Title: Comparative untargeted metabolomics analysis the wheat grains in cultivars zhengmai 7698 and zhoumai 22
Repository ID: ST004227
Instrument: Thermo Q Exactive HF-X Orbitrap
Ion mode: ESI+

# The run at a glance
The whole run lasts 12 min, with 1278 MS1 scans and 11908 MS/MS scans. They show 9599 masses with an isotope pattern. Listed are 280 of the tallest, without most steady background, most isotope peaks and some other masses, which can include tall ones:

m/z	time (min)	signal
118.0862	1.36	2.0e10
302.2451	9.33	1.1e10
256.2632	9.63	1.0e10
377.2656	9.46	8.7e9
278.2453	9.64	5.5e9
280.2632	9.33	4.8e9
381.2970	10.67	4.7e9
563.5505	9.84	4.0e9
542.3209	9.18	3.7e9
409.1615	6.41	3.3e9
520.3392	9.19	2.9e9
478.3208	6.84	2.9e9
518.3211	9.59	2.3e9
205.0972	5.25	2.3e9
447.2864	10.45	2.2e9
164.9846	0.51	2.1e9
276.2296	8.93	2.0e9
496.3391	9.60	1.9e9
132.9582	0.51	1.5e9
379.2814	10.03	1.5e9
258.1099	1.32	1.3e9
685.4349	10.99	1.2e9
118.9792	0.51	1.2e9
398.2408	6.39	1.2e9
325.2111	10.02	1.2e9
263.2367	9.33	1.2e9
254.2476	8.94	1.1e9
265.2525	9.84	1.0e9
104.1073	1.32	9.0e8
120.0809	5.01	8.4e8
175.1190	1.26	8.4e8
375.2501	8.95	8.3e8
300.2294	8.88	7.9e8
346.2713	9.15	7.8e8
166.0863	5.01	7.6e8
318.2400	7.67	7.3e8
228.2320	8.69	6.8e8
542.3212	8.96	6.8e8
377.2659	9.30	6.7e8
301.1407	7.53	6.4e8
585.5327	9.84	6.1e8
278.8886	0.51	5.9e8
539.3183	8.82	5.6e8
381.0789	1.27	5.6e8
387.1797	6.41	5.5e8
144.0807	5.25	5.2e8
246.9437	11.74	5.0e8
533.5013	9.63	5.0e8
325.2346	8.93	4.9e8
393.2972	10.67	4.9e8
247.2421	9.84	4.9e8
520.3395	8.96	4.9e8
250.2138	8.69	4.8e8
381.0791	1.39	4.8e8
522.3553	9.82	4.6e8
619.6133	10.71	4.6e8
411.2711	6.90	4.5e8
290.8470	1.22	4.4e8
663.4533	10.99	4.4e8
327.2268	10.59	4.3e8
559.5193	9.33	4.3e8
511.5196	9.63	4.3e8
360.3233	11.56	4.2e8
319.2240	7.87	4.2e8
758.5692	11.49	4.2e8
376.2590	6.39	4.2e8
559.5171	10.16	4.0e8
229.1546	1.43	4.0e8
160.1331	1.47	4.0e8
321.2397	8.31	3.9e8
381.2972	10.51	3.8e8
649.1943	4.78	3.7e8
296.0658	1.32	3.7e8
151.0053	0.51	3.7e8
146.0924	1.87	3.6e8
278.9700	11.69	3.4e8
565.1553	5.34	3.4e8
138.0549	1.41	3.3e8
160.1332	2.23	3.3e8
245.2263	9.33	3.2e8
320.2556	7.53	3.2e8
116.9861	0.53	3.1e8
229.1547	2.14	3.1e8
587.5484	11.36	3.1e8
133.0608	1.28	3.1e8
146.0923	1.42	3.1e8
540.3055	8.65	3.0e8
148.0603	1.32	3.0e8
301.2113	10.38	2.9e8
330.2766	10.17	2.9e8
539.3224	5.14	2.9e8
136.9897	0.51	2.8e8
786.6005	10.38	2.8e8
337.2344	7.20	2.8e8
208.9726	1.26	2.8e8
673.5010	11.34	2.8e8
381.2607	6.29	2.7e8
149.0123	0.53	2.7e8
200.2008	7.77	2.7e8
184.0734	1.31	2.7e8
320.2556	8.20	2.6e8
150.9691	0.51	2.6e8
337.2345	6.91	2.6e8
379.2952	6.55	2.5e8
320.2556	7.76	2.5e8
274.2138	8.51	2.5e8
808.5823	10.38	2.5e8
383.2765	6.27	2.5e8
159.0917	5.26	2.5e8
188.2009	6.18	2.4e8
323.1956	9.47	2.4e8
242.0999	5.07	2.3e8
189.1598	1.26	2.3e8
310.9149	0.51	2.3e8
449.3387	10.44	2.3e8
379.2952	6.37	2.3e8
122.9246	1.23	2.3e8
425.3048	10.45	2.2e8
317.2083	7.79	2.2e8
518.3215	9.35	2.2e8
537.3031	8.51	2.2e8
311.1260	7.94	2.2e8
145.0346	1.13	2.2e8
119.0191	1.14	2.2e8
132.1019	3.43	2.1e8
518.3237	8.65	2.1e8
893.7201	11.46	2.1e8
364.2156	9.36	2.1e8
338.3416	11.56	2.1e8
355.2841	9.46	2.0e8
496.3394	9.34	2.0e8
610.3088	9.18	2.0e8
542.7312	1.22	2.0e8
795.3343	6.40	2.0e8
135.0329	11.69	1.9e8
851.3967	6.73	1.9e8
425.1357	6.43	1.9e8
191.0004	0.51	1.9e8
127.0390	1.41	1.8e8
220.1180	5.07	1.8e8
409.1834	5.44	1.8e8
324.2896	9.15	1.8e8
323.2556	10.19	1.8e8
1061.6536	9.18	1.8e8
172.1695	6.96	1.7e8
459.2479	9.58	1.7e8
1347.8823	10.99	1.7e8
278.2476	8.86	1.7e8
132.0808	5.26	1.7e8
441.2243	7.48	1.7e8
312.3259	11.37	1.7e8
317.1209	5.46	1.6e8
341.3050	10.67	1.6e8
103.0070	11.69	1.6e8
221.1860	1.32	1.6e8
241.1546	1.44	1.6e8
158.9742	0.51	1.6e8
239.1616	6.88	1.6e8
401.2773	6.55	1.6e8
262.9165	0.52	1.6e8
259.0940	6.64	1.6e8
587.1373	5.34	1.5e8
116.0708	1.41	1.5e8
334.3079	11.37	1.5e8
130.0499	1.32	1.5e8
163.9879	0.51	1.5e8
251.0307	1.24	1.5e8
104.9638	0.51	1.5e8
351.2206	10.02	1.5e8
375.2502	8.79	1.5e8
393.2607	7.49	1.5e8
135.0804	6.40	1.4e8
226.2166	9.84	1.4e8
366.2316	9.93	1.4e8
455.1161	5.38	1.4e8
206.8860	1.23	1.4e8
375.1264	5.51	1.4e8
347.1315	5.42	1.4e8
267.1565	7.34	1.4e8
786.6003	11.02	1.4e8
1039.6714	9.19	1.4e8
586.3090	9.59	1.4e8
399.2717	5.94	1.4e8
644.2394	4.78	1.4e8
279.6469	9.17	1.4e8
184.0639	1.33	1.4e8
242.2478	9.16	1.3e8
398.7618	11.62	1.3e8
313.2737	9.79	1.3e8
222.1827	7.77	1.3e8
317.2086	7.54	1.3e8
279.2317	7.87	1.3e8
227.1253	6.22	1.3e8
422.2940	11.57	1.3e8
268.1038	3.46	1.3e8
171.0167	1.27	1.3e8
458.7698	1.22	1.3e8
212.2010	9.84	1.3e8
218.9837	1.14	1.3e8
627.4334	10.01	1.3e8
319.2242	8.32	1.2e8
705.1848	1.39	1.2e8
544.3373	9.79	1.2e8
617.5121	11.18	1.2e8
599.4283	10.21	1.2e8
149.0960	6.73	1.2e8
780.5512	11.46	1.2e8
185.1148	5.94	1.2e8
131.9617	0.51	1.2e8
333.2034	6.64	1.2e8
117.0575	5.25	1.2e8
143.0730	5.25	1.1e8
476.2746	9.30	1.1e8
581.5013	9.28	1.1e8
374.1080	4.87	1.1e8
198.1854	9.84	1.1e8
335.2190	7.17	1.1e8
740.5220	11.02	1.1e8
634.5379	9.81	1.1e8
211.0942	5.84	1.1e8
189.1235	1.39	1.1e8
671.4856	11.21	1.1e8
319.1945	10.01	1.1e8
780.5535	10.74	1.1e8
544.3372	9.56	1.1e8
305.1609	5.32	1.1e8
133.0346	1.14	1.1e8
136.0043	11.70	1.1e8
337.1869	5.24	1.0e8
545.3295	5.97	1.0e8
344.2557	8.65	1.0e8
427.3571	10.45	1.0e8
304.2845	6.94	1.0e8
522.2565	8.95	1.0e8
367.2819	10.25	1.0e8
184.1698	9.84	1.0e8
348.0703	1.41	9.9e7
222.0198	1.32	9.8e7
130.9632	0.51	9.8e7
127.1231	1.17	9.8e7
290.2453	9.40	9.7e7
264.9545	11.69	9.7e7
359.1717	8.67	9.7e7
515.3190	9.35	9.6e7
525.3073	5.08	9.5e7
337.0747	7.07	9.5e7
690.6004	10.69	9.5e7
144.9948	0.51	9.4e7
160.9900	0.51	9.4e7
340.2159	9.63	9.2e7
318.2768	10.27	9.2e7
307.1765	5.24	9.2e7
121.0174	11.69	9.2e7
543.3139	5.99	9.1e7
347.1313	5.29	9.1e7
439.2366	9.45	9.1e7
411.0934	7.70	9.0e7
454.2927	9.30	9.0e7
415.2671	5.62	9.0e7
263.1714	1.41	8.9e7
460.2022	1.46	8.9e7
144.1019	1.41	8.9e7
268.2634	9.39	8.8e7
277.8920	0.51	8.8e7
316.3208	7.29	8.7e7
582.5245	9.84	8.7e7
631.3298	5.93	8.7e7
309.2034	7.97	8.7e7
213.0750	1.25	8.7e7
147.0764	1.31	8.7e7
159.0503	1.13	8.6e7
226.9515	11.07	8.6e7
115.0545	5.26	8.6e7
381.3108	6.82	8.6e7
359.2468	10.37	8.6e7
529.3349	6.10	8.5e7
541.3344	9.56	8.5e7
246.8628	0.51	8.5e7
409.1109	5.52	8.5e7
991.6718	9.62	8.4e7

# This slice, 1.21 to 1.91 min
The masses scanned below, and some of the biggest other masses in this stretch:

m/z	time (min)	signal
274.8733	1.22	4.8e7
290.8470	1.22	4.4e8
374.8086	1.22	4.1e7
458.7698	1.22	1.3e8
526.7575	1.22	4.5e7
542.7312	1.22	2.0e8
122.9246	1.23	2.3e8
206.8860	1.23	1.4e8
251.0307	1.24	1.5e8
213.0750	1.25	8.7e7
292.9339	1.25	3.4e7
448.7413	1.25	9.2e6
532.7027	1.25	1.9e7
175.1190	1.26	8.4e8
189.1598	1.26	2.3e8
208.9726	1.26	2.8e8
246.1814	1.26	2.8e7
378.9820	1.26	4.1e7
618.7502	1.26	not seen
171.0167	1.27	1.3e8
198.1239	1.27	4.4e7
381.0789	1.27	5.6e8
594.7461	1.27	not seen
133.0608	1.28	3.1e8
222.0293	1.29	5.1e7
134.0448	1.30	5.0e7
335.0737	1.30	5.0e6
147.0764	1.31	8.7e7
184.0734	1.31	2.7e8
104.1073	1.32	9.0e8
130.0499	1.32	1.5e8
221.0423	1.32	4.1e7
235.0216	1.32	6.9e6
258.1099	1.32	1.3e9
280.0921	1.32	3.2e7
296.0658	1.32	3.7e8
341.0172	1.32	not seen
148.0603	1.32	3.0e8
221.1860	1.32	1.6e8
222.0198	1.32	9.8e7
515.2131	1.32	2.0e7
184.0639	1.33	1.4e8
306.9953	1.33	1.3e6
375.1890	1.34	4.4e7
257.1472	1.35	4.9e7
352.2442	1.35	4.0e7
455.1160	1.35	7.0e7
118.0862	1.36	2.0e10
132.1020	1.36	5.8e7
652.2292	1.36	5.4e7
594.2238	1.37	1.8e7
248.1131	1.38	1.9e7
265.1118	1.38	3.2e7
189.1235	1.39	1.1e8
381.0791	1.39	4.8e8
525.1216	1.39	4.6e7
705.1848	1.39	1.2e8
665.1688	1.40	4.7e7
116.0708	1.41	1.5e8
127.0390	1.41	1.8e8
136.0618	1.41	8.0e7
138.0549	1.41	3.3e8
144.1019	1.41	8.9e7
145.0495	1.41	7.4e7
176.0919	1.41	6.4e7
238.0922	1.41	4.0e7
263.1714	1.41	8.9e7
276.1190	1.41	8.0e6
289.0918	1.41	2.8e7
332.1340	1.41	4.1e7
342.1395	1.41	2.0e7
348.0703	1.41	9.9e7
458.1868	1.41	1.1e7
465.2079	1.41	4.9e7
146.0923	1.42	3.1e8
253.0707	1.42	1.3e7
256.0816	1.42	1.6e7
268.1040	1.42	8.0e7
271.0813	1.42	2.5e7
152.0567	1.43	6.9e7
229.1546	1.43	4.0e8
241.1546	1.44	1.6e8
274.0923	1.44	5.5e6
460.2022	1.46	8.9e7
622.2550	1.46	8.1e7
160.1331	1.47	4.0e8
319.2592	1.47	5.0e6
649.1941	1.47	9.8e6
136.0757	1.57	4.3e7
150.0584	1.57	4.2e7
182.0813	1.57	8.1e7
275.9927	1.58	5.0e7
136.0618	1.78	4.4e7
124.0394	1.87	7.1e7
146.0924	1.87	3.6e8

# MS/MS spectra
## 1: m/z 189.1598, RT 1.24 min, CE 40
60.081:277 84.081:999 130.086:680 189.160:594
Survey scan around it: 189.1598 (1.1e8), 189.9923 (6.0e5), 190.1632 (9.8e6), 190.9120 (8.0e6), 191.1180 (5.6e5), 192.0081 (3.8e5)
Composition C9H21N2O2+; not identified further. Likely class: Carboxylic acids and derivatives.
Fragment ions:
60.081: C3H10N+
84.081: C5H10N+
130.086: C6H12NO2+
189.160: precursor

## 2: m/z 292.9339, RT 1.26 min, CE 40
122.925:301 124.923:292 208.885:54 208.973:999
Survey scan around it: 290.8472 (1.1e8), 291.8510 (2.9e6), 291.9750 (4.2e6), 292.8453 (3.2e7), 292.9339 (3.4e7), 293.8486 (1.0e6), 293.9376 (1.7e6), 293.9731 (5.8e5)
Likely inorganic or metal-containing ion.

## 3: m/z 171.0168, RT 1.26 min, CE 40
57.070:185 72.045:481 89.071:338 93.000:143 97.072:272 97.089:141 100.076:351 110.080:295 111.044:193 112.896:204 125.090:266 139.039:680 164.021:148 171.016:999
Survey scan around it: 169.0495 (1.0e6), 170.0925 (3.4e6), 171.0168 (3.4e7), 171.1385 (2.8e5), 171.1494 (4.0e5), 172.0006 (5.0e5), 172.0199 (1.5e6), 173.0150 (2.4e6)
Composition C4H8KN2O3+; not identified further. This ion alone may not settle the call.

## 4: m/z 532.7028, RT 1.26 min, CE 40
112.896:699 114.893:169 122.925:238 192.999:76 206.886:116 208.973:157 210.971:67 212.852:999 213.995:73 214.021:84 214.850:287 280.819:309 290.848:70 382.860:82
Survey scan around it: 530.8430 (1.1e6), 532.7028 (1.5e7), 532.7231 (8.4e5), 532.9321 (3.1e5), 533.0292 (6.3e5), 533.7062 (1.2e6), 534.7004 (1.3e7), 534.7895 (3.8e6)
Likely inorganic or metal-containing ion.

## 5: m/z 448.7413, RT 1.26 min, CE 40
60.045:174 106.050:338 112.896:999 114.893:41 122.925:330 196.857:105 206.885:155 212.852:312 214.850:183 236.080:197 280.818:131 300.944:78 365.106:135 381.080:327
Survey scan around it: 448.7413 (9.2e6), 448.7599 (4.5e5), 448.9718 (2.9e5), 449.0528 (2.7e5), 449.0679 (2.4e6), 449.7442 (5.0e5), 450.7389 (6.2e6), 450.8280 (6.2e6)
By mass alone: 106.050 C3H8NO3+, 60.045 C2H6NO+.

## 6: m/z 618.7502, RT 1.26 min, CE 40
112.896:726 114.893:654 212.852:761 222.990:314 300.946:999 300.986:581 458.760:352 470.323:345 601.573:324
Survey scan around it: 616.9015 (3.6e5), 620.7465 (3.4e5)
Likely inorganic or metal-containing ion.

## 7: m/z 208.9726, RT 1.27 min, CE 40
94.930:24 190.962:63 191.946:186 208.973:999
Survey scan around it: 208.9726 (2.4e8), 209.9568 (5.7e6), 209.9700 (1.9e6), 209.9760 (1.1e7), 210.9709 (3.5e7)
Likely inorganic or metal-containing ion.

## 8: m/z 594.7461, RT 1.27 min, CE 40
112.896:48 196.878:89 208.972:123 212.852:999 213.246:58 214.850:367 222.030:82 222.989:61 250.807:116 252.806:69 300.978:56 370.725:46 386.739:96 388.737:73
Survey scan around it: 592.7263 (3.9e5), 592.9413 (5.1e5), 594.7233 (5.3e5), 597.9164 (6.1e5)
Likely inorganic or metal-containing ion.

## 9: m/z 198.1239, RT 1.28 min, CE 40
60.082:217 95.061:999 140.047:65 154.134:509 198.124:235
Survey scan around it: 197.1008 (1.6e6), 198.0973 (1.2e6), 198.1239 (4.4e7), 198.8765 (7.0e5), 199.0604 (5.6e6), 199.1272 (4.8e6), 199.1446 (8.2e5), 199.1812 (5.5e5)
Composition C9H16N3O2+; not identified further. Likely class: Carboxylic acids and derivatives.
Fragment ions:
60.082: C3H10N+
95.061: C5H7N2+
140.047: C5H6N3O2+
154.134: C8H16N3+
198.124: precursor

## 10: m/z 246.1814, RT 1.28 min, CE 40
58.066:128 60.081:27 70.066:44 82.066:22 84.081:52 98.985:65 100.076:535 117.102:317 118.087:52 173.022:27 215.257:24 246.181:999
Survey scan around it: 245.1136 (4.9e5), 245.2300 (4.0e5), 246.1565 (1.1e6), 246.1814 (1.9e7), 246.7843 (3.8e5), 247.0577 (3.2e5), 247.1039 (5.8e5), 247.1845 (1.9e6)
Composition C11H24N3O3+; not identified further. Likely class: Carboxylic acids and derivatives.
Fragment ions:
58.066: C3H8N+
60.081: C3H10N+
70.066: C4H8N+
82.066: C5H8N+
84.081: C5H10N+
100.076: C5H10NO+
117.102: C5H13N2O+
118.087: C5H12NO2+
246.181: precursor
Possible structures for C11H24N3O3 [M]+ (probability):
C[N+](C)(C)CC(=O)NCCCCC(N)C(=O)O (0.22)
C[N+](C)(C)CC(=O)NC(CCCCN)C(=O)O (in silico) (0.12)
something else (0.66)

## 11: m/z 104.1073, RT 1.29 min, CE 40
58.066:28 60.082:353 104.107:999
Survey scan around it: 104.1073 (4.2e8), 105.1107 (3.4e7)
Composition C5H14NO+; not identified further. Likely class: Organonitrogen compounds. May be an in-source fragment.
Fragment ions:
58.066: C3H8N+
60.082: C3H10N+
104.107: precursor

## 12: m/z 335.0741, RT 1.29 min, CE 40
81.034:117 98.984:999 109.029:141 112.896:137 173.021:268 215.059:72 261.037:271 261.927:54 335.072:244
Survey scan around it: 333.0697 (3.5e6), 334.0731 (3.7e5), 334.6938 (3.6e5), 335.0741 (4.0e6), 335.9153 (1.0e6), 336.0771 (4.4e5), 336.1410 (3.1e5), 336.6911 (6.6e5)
C9H20O11P+; most likely C9H19O11P as [M+H]+. No structure assigned. Likely class: Glycerophospholipids.
Fragment ions:
81.034: C5H5O+
98.984: H4O4P+
109.029: C6H5O2+
173.021: C3H10O6P+
261.037: C6H14O9P+
335.072: precursor
Possible structures for C9H19O11P [M+H]+ (probability):
Glycerylphosphoinositol, O=P(O)(OCC(O)CO)OC1C(O)C(O)C(O)C(O)C1O (0.39)
O=P(O)(OCC(O)CO)OC1OC(CO)C(O)C(O)C1O (0.04)
O=P(O)(OC(CO)CO)OC1C(O)C(O)C(O)C(O)C1O (in silico) (0.03)
something else (0.54)

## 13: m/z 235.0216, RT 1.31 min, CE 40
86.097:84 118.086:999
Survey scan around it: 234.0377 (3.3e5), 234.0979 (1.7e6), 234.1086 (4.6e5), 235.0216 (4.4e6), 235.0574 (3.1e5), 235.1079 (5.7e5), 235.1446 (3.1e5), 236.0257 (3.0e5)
No annotation.

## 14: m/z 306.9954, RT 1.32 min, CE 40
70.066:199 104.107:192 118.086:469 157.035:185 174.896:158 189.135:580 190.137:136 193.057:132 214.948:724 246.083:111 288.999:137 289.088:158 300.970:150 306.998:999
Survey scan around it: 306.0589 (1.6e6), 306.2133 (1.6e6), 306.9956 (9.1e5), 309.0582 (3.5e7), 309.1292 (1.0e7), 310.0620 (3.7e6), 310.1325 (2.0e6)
By mass alone: 104.107 C5H14NO+, 70.066 C4H8N+.

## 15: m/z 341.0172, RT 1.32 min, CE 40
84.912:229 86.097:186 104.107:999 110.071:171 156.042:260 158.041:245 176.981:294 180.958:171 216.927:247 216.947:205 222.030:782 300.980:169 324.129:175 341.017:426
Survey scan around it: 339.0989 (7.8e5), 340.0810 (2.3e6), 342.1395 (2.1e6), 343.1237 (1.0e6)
By mass alone: 110.071 C5H8N3+, 104.107 C5H14NO+, 86.097 C5H12N+.

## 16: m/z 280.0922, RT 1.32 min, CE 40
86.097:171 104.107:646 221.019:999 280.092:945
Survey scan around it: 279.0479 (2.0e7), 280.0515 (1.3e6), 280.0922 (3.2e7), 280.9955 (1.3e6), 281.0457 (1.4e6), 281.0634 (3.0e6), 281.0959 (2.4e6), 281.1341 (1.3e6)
C8H20NO6P, seen as [M+Na]+; assigned to Glycero-3-phosphocholine, C[N+](C)(C)CCOP(=O)([O-])OCC(O)CO. Likely class: Glycerophospholipids.
Fragment ions:
86.097: C5H12N+
104.107: C5H14NO+ choline
221.019: C5H11NaO6P+
280.092: precursor
Possible structures for C8H20NO6P [M+Na]+ (probability):
Glycero-3-phosphocholine, C[N+](C)(C)CCOP(=O)([O-])OCC(O)CO (0.98)
something else (0.02)

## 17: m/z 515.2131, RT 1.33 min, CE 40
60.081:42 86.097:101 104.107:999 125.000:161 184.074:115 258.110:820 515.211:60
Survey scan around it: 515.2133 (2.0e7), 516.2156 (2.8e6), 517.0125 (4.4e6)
Appears at about the same time as scan 16, and together they fit one molecule, C8H20NO6P, as [M+Na]+ there and [2M+H]+ here. That would make the ion C16H41N2O12P2+.
Fragment ions:
60.081: C3H10N+
86.097: C5H12N+
104.107: C5H14NO+
125.000: C2H6O4P+
184.074: C5H15NO4P+
258.110: C8H21NO6P+
515.211: precursor

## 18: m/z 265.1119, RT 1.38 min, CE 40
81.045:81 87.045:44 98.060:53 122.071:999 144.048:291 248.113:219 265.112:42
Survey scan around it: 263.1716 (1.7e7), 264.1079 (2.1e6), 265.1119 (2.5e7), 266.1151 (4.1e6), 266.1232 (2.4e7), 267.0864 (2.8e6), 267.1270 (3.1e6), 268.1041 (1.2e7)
Composition C12H17N4OS+; not identified further. Likely class: Diazines.
Fragment ions:
81.045: C4H5N2+
98.060: C5H8NO+
122.071: C6H8N3+
144.048: C6H10NOS+
265.112: precursor

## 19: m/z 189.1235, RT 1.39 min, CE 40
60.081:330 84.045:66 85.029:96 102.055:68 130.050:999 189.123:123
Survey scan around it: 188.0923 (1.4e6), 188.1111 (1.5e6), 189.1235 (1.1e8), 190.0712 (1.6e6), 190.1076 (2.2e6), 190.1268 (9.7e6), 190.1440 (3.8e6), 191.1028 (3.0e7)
Composition C8H17N2O3+; not identified further.
Fragment ions:
60.081: C3H10N+
84.045: C4H6NO+
85.029: C4H5O2+
102.055: C4H8NO2+
130.050: C5H8NO3+
189.123: precursor

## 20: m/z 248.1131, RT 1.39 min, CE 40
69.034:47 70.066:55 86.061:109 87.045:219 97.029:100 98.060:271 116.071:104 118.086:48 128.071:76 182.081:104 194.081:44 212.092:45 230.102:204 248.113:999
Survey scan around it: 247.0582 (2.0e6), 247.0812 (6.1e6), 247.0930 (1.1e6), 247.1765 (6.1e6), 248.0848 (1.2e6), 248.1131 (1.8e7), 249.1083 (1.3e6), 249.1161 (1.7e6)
Composition C10H18NO6+; not identified further. Likely class: Carboxylic acids and derivatives.
Fragment ions:
69.034: C4H5O+
70.066: C4H8N+
86.061: C4H8NO+
87.045: C4H7O2+
97.029: C5H5O2+
98.060: C5H8NO+
116.071: C5H10NO2+
118.086: C5H12NO2+
128.071: C6H10NO2+
182.081: C9H12NO3+
194.081: C10H12NO3+
212.092: C10H14NO4+
230.102: C10H16NO5+
248.113: precursor

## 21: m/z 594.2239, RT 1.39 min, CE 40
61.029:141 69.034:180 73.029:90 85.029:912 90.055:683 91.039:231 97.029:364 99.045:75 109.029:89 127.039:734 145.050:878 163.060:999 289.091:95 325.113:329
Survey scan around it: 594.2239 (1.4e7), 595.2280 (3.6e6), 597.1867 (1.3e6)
Composition C21H40NO18+; not identified further. Likely class: Organooxygen compounds.
Fragment ions:
61.029: C2H5O2+
69.034: C4H5O+
73.029: C3H5O2+
85.029: C4H5O2+
91.039: C3H7O3+
97.029: C5H5O2+
99.045: C5H7O2+
109.029: C6H5O2+
127.039: C6H7O3+
145.050: C6H9O4+
163.060: C6H11O5+
325.113: C12H21O10+

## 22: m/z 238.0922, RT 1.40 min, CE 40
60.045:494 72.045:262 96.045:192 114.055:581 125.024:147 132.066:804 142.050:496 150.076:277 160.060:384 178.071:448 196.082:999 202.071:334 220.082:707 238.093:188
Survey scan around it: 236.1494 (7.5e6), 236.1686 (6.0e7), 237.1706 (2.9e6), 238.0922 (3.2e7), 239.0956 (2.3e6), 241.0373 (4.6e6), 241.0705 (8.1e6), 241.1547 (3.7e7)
C8H16NO7+; most likely C8H15NO7 as [M+H]+. No structure assigned. Likely class: Carboxylic acids and derivatives.
Fragment ions:
60.045: C2H6NO+
72.045: C3H6NO+
96.045: C5H6NO+
114.055: C5H8NO2+
125.024: C6H5O3+
132.066: C5H10NO3+
142.050: C6H8NO3+
150.076: C5H12NO4+
160.060: C6H10NO4+
178.071: C6H12NO5+
196.082: C6H14NO6+
202.071: C8H12NO5+
220.082: C8H14NO6+
238.093: precursor
Possible structures for C8H15NO7 [M+H]+ (probability):
N-acetyl-glucosaminic acid, CC(=O)NC(C(=O)O)C(O)C(O)C(O)CO (0.27)
CC(=O)OC(C(N)C(=O)O)C(O)C(O)CO (in silico) (0.04)
CC(=O)OC(C(O)CO)C(O)C(N)C(=O)O (in silico) (0.04)
something else (0.65)

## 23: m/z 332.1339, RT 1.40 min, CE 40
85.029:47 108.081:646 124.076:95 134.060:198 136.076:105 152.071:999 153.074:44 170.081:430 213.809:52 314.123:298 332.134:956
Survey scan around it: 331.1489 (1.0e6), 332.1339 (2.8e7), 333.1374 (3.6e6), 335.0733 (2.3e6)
Composition C14H22NO8+; not identified further. Likely class: Pyridines and derivatives.
Fragment ions:
85.029: C4H5O2+
108.081: C7H10N+
124.076: C7H10NO+
134.060: C8H8NO+
136.076: C8H10NO+
152.071: C8H10NO2+
170.081: C8H12NO3+
314.123: C14H20NO7+
332.134: precursor

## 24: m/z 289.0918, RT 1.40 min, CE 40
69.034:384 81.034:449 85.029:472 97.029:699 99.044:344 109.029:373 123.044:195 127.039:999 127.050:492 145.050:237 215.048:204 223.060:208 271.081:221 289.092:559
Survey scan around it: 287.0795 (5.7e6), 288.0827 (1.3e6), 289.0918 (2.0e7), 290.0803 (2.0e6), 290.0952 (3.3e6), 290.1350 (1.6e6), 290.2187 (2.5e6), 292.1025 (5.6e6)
Composition C12H17O8+; not identified further.
Fragment ions:
69.034: C4H5O+
81.034: C5H5O+
85.029: C4H5O2+
97.029: C5H5O2+
99.044: C5H7O2+
109.029: C6H5O2+
123.044: C7H7O2+
127.039: C6H7O3+
145.050: C6H9O4+
223.060: C11H11O5+
289.092: precursor

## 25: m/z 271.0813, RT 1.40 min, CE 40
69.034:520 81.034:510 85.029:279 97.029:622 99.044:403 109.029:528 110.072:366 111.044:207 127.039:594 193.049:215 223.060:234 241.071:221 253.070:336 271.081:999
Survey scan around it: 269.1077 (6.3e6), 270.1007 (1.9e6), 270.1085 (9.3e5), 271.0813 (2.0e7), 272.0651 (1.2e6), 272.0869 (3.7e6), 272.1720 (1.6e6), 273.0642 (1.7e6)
Elutes with scan 24, and together they fit one molecule, C12H16O8, as [M+H]+ there and [M+H-H2O]+ here. That would make the ion C12H15O7+.
Fragment ions:
69.034: C4H5O+
81.034: C5H5O+
85.029: C4H5O2+
97.029: C5H5O2+
99.044: C5H7O2+
109.029: C6H5O2+
111.044: C6H7O2+
127.039: C6H7O3+
193.049: C10H9O4+
223.060: C11H11O5+
241.071: C11H13O6+
271.081: precursor

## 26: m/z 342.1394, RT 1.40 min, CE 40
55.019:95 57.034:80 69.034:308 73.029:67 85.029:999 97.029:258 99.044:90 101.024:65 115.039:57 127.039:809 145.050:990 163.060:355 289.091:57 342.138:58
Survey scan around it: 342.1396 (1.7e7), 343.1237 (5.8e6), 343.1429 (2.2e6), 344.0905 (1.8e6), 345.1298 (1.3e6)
C12H24NO10+; most likely C12H20O10 as [M+NH4]+. No structure assigned.
Fragment ions:
55.019: C3H3O+
57.034: C3H5O+
69.034: C4H5O+
73.029: C3H5O2+
85.029: C4H5O2+
97.029: C5H5O2+
99.044: C5H7O2+
101.024: C4H5O3+
115.039: C5H7O3+
127.039: C6H7O3+
145.050: C6H9O4+
163.060: C6H11O5+
342.138: precursor
Possible structures for C12H20O10 [M+NH4]+ (probability):
bis-fructose 2',1:2,1'-dianhydride, OCC1OC2(COC3(CO2)OC(CO)C(O)C3O)C(O)C1O (0.11)
OCC1OC(O)C(O)C(O)C1OC1OC2COC(C2O)C1O (0.10)
OCC1OC2OCC3(OCC(O)C(O)C3O)OC2C(O)C1O (0.10)
OCC1OC2OC3C(OC(CO)C(O)C3O)OC2C(O)C1O (0.10)
OCC1OC2OCC3(OC(CO)C(O)C3O)OC2C(O)C1O (0.09)
something else (0.50)

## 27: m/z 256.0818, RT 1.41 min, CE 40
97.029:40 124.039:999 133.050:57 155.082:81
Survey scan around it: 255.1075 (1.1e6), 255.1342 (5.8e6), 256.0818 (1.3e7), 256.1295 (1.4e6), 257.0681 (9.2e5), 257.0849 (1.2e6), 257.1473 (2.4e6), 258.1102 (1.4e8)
Composition C11H14NO6+; not identified further.
Fragment ions:
97.029: C5H5O2+
124.039: C6H6NO2+
133.050: C5H9O4+

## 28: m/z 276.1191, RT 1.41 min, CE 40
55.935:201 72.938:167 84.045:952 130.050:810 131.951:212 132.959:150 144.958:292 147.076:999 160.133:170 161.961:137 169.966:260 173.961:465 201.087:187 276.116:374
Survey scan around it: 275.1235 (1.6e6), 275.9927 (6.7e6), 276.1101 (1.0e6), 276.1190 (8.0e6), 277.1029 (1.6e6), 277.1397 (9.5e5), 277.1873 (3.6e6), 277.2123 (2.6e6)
Composition C10H18N3O6+; not identified further. Likely class: Carboxylic acids and derivatives.
Fragment ions:
84.045: C4H6NO+
130.050: C5H8NO3+
147.076: C5H11N2O3+
160.133: C8H18NO2+
201.087: C8H13N2O4+

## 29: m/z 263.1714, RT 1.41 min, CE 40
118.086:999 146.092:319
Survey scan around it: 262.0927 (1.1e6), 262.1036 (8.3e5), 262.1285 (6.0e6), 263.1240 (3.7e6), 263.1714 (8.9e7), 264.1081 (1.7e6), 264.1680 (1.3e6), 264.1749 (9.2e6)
Level 4: C10H22N4O4 | [M+H]+.
Fragment ions:
118.086: C5H12NO2+
146.092: C5H12N3O2+

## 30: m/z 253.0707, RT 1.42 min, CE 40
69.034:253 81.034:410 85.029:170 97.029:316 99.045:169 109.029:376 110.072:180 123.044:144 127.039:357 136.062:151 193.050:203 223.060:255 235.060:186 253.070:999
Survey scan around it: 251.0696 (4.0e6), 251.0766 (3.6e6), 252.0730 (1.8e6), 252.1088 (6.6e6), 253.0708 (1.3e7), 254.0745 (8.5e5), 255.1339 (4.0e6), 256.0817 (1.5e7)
Elutes with scan 24, and together they fit one molecule, C12H16O8, as [M+H]+ there and [M+H-2H2O]+ here. So this ion is probably C12H13O6+.
Fragment ions:
69.034: C4H5O+
81.034: C5H5O+
85.029: C4H5O2+
97.029: C5H5O2+
99.045: C5H7O2+
109.029: C6H5O2+
123.044: C7H7O2+
127.039: C6H7O3+
193.050: C10H9O4+
223.060: C11H11O5+
235.060: C12H11O5+
253.070: precursor

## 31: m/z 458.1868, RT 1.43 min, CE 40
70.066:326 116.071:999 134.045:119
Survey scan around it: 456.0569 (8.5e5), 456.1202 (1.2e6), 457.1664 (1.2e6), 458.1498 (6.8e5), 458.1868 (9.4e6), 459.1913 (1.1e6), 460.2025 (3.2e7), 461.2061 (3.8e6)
Composition C17H32NO13+; not identified further.
Fragment ions:
70.066: C4H8N+
116.071: C5H10NO2+
134.045: C4H8NO4+

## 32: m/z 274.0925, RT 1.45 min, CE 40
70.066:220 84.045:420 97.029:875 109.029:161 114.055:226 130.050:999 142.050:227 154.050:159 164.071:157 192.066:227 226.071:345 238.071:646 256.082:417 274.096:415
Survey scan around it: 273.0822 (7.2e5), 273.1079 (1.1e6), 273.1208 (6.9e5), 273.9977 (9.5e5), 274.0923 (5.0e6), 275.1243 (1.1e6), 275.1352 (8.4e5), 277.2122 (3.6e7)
Composition C11H16NO7+; not identified further. Likely class: Carboxylic acids and derivatives.
Fragment ions:
70.066: C4H8N+
84.045: C4H6NO+
97.029: C5H5O2+
109.029: C6H5O2+
114.055: C5H8NO2+
130.050: C5H8NO3+
142.050: C6H8NO3+
154.050: C7H8NO3+
164.071: C9H10NO2+
192.066: C10H10NO3+
226.071: C10H12NO5+
238.071: C11H12NO5+
256.082: C11H14NO6+
Possible structures for C11H17NO8 [M+H-H2O]+ (probability):
N-Fructosyl pyroglutamate, O=C(O)C1CCC(=O)N1CC1(O)OC(CO)C(O)C1O (0.12)
O=C(O)C1CCC(=O)N1CC1(O)OCC(O)C(O)C1O (0.07)
O=C(CN1C(=O)CCC1C(=O)O)C(O)C(O)C(O)CO (0.04)
something else (0.77)

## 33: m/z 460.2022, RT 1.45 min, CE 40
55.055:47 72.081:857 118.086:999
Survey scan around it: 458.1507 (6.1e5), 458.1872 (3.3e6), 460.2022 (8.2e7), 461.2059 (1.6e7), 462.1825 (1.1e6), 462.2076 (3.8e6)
Best ion formula, uncertain: C17H34NO13+. This ion alone may not settle the call.
Fragment ions:
55.055: C4H7+
72.081: C4H10N+
118.086: C5H12NO2+

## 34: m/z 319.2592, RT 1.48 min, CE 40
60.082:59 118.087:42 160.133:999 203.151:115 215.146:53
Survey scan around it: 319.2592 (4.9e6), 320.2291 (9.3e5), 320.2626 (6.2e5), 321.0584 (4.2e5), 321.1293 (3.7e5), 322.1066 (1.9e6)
Composition C16H35N2O4+; not identified further.
Fragment ions:
60.082: C3H10N+
118.087: C5H12NO2+
160.133: C8H18NO2+

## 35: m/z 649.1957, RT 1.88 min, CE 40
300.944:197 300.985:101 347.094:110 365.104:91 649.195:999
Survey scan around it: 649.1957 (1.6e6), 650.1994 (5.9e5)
C25H38NaO18+; most likely C25H38O18 as [M+Na]+. No structure assigned.

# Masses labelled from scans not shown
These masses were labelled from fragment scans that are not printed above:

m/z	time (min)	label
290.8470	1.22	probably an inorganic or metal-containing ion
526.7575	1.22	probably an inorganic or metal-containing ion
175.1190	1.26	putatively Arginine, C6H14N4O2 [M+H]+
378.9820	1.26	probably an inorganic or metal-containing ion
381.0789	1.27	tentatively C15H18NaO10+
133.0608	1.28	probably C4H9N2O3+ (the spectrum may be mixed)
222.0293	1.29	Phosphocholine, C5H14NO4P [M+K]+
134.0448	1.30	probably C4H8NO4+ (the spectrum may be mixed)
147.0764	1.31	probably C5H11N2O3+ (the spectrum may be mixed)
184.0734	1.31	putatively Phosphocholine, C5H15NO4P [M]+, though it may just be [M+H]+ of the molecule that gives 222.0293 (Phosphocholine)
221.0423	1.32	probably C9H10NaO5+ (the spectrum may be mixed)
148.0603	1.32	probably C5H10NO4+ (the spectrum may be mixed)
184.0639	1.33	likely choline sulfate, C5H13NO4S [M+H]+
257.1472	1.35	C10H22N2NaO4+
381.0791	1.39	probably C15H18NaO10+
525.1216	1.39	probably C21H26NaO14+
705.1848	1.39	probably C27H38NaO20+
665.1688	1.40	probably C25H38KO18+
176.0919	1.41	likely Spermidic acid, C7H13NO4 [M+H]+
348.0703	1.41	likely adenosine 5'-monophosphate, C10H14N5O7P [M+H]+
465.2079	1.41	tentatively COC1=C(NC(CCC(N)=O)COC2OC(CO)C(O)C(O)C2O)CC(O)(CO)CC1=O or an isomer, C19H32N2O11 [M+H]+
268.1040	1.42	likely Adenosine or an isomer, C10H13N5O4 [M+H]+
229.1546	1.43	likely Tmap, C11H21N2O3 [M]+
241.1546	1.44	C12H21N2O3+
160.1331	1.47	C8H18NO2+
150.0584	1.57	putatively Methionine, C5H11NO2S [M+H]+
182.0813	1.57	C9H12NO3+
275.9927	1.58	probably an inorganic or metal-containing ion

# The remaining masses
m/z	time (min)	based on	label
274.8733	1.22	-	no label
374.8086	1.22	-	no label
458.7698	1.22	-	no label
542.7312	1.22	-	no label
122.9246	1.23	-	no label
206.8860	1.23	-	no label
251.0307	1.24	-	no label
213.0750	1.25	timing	probably [M+K]+ of the molecule that gives 175.1190 (putatively Arginine)
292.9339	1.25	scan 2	probably an inorganic or metal-containing ion
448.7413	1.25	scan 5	no label
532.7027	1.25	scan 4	probably an inorganic or metal-containing ion
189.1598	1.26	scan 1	C9H21N2O2+
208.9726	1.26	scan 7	probably an inorganic or metal-containing ion
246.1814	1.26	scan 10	C11H24N3O3+
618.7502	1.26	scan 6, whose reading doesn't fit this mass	no label
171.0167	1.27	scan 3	probably C4H8KN2O3+
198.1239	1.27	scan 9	C9H16N3O2+
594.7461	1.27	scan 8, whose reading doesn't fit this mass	no label
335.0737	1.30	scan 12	probably C9H19O11P [M+H]+
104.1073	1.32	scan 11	C5H14NO+
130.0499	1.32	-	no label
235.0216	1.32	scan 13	no label
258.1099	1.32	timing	probably [M+H]+ of the molecule that gives 280.0921 (Glycero-3-phosphocholine)
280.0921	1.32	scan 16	Glycero-3-phosphocholine, C8H20NO6P [M+Na]+
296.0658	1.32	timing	probably [M+K]+ of the molecule that gives 280.0921 (Glycero-3-phosphocholine)
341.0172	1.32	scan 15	no label
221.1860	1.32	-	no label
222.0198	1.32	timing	probably [M+K]+ of the molecule that gives 184.0639 (likely choline sulfate)
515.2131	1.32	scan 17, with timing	probably [2M+H]+ of the molecule that gives 280.0921 (Glycero-3-phosphocholine)
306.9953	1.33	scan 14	no label
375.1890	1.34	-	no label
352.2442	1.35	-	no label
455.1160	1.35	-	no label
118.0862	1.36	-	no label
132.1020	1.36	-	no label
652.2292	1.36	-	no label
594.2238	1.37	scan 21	C21H40NO18+
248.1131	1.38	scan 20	C10H18NO6+
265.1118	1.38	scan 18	C12H17N4OS+
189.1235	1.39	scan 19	C8H17N2O3+
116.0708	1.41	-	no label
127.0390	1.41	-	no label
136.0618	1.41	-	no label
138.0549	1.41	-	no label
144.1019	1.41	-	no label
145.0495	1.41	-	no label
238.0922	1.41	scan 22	probably C8H15NO7 [M+H]+
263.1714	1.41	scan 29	probably C10H22N4O4 [M+H]+
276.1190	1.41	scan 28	C10H18N3O6+
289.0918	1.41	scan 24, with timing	probably [M+H-2H2O]+ of the molecule that gives 342.1395 (C12H20O10)
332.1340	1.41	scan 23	C14H22NO8+
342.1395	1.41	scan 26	probably C12H20O10 [M+NH4]+
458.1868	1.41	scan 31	C17H32NO13+
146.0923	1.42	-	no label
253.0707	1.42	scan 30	C12H13O6+
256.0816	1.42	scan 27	C11H14NO6+
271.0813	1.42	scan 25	C12H15O7+
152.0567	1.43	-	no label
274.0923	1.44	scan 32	C11H16NO7+
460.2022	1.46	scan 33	tentatively C17H34NO13+
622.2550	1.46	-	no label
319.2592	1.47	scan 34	C16H35N2O4+
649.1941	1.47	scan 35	probably C25H38O18 [M+Na]+
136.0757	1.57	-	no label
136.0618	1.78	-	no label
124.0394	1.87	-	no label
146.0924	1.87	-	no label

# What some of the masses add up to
- At 1.26 min, 2 masses probably come from one molecule, putatively Arginine (C6H14N4O2): 175.1190 [M+H]+ and 213.0750 [M+K]+.
- At 1.32 min, 4 masses probably come from one molecule, Glycero-3-phosphocholine (C8H20NO6P): 280.0921 [M+Na]+, 258.1099 [M+H]+, 296.0658 [M+K]+ and 515.2131 [2M+H]+.
- At 1.33 min, 2 masses probably come from one molecule, likely choline sulfate (C5H13NO4S): 184.0639 [M+H]+ and 222.0198 [M+K]+.
- At 1.41 min, 2 masses probably come from one molecule, C12H20O10: 342.1395 [M+NH4]+ and 289.0918 [M+H-2H2O]+.